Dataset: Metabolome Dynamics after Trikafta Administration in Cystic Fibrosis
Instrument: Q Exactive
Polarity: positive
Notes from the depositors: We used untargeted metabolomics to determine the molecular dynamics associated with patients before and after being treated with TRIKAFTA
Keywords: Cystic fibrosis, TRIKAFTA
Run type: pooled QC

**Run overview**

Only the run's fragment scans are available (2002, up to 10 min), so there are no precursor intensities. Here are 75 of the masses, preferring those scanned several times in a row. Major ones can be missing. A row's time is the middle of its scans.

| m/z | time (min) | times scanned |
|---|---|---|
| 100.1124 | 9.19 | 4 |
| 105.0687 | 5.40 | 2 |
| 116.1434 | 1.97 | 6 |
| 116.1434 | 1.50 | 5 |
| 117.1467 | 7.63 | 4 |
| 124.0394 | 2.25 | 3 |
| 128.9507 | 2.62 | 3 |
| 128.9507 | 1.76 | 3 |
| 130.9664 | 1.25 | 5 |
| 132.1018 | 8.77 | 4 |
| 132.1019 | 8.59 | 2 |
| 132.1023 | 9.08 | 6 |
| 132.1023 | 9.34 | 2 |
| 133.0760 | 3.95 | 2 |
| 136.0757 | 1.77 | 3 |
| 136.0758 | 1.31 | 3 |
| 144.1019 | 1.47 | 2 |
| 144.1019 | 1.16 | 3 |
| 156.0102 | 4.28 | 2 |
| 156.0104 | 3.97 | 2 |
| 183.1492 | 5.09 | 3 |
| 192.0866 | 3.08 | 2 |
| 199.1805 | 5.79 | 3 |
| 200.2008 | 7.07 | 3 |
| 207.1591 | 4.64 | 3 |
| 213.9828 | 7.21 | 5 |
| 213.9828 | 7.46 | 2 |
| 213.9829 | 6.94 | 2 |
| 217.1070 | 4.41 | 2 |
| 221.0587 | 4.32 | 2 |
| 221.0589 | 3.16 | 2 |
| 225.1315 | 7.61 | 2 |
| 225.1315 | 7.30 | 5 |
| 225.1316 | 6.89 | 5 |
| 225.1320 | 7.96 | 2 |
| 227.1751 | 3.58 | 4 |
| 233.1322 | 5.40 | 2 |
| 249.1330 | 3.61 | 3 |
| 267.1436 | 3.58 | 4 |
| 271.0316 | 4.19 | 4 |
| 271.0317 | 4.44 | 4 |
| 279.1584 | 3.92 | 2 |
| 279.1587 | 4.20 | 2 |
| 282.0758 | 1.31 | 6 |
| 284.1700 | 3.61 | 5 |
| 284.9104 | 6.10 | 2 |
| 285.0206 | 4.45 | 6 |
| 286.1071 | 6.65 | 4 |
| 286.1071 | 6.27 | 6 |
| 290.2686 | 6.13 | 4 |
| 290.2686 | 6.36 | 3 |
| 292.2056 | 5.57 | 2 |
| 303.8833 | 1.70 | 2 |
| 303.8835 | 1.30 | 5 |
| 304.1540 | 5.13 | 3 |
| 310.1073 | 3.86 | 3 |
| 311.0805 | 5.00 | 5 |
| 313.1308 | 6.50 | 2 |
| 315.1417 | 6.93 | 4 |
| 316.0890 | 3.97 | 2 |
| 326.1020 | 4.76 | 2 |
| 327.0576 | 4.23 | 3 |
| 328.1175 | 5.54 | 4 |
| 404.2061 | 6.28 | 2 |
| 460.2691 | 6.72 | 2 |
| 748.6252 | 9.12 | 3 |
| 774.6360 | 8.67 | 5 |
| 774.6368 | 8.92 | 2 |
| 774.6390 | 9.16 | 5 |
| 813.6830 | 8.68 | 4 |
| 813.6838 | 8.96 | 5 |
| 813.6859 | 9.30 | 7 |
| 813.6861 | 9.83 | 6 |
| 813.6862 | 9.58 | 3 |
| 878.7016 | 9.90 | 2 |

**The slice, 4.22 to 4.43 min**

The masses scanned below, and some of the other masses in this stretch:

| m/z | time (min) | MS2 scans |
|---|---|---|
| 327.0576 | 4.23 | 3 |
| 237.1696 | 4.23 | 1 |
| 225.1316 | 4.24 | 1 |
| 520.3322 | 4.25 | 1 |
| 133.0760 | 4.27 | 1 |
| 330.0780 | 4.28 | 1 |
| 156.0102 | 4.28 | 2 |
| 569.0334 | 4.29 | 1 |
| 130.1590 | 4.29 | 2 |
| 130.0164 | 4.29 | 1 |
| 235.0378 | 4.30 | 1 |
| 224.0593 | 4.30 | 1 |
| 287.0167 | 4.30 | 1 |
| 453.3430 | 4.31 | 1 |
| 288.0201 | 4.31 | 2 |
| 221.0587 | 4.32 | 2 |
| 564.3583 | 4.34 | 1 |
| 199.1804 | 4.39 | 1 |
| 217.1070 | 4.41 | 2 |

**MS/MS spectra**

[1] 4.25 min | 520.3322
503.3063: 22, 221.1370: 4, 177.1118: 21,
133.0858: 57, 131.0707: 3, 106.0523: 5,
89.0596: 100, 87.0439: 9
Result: [M+NH4]+, C22H46O12, OCCOCCOCCOCCOCCOCCOCCOCCOCCOCCOCCO, undecaethylene glycol [level 2].
Fragment ions: m/z 87.0439 C4H7O2+; m/z 89.0596 C4H9O2+ from *CCOCCO; m/z 131.0707 C6H11O3+; m/z 133.0858 C6H13O3+ from *CCOCCOCCO; m/z 177.1118 C8H17O4+ from *CCOCCOCCOCCO; m/z 221.1370 C10H21O5+ from *CCOCCOCCOCCOCCO; m/z 503.3063 C22H47O12+ (loss of NH3)

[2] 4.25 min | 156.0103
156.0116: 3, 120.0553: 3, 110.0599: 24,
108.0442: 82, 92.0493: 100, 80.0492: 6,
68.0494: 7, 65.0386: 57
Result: Best structure, with high confidence: Sulfanilic acid, Nc1ccc(S(=O)(=O)O)cc1 (C6H7NO3S, [M+H-H2O]+). Class: Benzene and substituted derivatives.
Structure candidates for C6H7NO3S [M+H-H2O]+, most likely first: Sulfanilic acid, Nc1ccc(S(=O)(=O)O)cc1 0.98; other 0.02
Fragment ions: m/z 65.0386 C5H5+ (loss of CHNO2S); m/z 68.0494 C4H6N+ (loss of C2O2S); m/z 80.0492 C5H6N+ (loss of CO2S); m/z 92.0493 C6H6N+ from *c1ccc(N)cc1; m/z 108.0442 C6H6NO+ (loss of OS); m/z 156.0116 C6H6NO2S+ precursor

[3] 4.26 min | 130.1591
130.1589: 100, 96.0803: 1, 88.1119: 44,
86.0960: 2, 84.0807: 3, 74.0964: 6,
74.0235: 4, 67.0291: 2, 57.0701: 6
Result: Composition C8H20N+; not identified further. Class: Organonitrogen compounds.
Fragment ions: m/z 57.0701 C4H9+ (loss of C4H11N); m/z 74.0964 C4H12N+ (loss of C4H8); m/z 88.1119 C5H14N+ (loss of C3H6); m/z 130.1589 C8H20N+ precursor

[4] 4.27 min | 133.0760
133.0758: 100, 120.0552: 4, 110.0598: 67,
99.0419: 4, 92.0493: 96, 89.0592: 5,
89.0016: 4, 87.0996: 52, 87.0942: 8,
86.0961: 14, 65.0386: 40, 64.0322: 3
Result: Composition C8H9N2+; not identified further.
Fragment ions: m/z 65.0386 C5H5+ (loss of C3H4N2); m/z 92.0493 C6H6N+ (loss of C2H3N); m/z 133.0758 C8H9N2+ precursor

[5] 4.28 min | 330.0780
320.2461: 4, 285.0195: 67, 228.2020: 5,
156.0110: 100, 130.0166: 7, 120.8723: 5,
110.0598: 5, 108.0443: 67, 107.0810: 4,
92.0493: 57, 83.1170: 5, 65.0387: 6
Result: Neutral losses: C2H7N to 285.0195. Small ions: 108.0443 C6H6NO+, 92.0493 C6H6N+, 65.0387 C5H5+. Candidate ion formulas, none certain: C9H20N3O6S2+, score 0.29. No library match.

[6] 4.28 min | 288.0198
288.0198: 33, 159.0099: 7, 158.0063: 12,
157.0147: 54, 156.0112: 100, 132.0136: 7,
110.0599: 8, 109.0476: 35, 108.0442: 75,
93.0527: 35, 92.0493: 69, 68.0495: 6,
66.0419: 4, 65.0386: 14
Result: Tentatively Cc1onc(NS(=O)(=O)c2ccc(N)cc2)c1Cl (C10H10ClN3O3S, [M+H]+).
Structure candidates for C10H10ClN3O3S [M+H]+, most likely first: Cc1onc(NS(=O)(=O)c2ccc(N)cc2)c1Cl 0.67; other 0.33
Fragment ions: m/z 65.0386 C5H5+; m/z 68.0495 C4H6N+; m/z 92.0493 C6H6N+; m/z 108.0442 C6H6NO+; m/z 110.0599 C6H8NO+; m/z 156.0112 C6H6NO2S+; m/z 159.0099 C6H7O3S+; m/z 288.0198 C10H11ClN3O3S+ precursor

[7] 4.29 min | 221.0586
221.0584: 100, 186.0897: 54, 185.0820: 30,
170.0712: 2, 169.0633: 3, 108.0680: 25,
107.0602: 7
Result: Likely formula C10H9ClN4 ([M+H]+, ion C10H10ClN4+).
Structure candidates for C10H9ClN4 [M+H]+, most likely first: 4-N-(6-chloropyridazin-3-yl)benzene-1,4-diamine, Nc1ccc(Nc2ccc(Cl)nn2)cc1 0.15; 4-N-(5-chloropyrimidin-2-yl)benzene-1,4-diamine, Nc1ccc(Nc2ncc(Cl)cn2)cc1 0.04; Nc1ccc(Nc2nccc(Cl)n2)cc1 (in silico) 0.03; other 0.78
Fragment ions: m/z 107.0602 C6H7N2+; m/z 108.0680 C6H8N2+•; m/z 185.0820 C10H9N4+ (loss of HCl); m/z 186.0897 C10H10N4+•; m/z 221.0584 C10H10ClN4+ precursor

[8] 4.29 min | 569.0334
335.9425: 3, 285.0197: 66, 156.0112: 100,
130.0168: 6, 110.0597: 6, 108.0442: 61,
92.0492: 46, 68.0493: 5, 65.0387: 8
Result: Composition C20H19Cl2N8O4S2+; not identified further.
Fragment ions: m/z 65.0387 C5H5+; m/z 68.0493 C4H6N+; m/z 92.0492 C6H6N+; m/z 108.0442 C6H6NO+; m/z 110.0597 C6H8NO+; m/z 130.0168 C4H5ClN3+

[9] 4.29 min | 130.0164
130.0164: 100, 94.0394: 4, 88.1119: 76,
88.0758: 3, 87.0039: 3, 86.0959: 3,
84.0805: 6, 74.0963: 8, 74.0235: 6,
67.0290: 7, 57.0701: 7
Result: Small ions: 94.0394 C4H4N3+, 67.0290 C3H3N2+. No confident formula. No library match.

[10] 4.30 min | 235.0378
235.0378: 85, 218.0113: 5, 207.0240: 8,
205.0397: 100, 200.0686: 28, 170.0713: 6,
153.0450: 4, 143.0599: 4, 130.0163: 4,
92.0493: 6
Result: Ion formula probably C10H8ClN4O+.

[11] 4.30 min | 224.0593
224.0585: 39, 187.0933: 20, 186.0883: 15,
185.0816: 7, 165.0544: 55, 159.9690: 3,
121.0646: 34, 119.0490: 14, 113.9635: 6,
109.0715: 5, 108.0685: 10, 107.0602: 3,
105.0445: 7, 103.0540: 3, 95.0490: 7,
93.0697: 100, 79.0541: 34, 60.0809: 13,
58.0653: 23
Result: Small ions: 121.0646 C8H9O+, 105.0445 C6H5N2+, 95.0490 C6H7O+, 93.0697 C7H9+, 79.0541 C6H7+, 60.0809 C3H10N+, 58.0653 C3H8N+. No confident formula. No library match.

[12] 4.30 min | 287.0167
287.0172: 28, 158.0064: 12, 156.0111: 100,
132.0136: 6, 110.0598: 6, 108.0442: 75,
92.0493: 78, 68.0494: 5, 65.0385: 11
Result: Small ions: 110.0598 C6H8NO+, 108.0442 C6H6NO+, 68.0494 C4H6N+, 65.0385 C5H5+. No confident formula. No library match.

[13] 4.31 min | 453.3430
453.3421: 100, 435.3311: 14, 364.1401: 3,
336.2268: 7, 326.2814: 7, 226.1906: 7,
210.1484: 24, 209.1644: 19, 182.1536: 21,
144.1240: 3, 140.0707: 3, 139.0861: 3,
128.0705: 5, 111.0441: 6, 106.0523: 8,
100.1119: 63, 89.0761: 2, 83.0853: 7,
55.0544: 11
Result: Composition C24H45N4O4+; not identified further.
Fragment ions: m/z 55.0544 C4H7+; m/z 83.0853 C6H11+; m/z 100.1119 C6H14N+; m/z 106.0523 C6H6N2+•; m/z 111.0441 C6H7O2+; m/z 128.0705 C6H10NO2+; m/z 139.0861 C7H11N2O+; m/z 140.0707 C7H10NO2+; m/z 182.1536 C11H20NO+; m/z 209.1644 C12H21N2O+; m/z 210.1484 C12H20NO2+; m/z 226.1906 C12H24N3O+; m/z 336.2268 C18H30N3O3+; m/z 435.3311 C24H43N4O3+ (loss of H2O); m/z 453.3421 C24H45N4O4+ precursor

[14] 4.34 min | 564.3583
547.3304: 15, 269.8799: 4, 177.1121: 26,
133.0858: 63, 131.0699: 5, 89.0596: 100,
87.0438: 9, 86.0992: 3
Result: [M+NH4]+ of dodecaethylene glycol (C24H50O13); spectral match. OCCOCCOCCOCCOCCOCCOCCOCCOCCOCCOCCOCCO.
Fragment ions: m/z 87.0438 C4H7O2+; m/z 89.0596 C4H9O2+ from *CCOCCO; m/z 131.0699 C6H11O3+; m/z 133.0858 C6H13O3+ from *CCOCCOCCO; m/z 177.1121 C8H17O4+ from *CCOCCOCCOCCO; m/z 547.3304 C24H51O13+ (loss of NH3)

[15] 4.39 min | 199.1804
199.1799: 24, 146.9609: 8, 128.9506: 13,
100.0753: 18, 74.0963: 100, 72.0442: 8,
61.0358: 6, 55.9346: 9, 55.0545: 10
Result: Likely formula C11H22N2O ([M+H]+, ion C11H23N2O+). Class: Organic carbonic acids and derivatives.
Structure candidates for C11H22N2O [M+H]+, most likely first: 3-cyclohexyl-1,1-diethylurea, CCN(CC)C(=O)NC1CCCCC1 0.20; other 0.80
Fragment ions: m/z 55.0545 C4H7+; m/z 72.0442 C3H6NO+; m/z 74.0963 C4H12N+; m/z 100.0753 C5H10NO+ (loss of C6H13N); m/z 199.1799 C11H23N2O+ precursor

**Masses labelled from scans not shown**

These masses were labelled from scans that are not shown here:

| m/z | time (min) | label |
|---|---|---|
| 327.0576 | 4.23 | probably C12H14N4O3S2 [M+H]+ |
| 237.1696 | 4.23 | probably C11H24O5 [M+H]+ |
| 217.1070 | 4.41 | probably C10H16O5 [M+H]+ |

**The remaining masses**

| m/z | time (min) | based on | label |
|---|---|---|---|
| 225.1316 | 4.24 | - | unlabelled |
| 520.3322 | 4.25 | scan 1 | putatively undecaethylene glycol, C22H46O12 [M+NH4]+, usually a lab contaminant |
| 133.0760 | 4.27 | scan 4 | C8H9N2+ |
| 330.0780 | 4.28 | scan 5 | unlabelled |
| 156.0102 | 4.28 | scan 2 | Sulfanilic acid, C6H7NO3S [M+H-H2O]+, usually a lab contaminant |
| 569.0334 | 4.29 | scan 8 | C20H19Cl2N8O4S2+ |
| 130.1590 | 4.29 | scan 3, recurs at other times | C8H20N+ (perhaps background, or a peak's tail) |
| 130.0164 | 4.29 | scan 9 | unlabelled |
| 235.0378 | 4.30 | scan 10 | tentatively C10H8ClN4O+ |
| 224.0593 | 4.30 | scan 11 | unlabelled |
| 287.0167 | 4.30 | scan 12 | unlabelled |
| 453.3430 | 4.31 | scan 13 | C24H45N4O4+ |
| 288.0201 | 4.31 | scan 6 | tentatively Cc1onc(NS(=O)(=O)c2ccc(N)cc2)c1Cl, C10H10ClN3O3S [M+H]+, often an added standard |
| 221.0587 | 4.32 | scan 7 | probably C10H9ClN4 [M+H]+ |
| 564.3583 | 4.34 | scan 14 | putatively dodecaethylene glycol, C24H50O13 [M+NH4]+, usually a lab contaminant |
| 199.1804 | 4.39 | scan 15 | probably C11H22N2O [M+H]+ |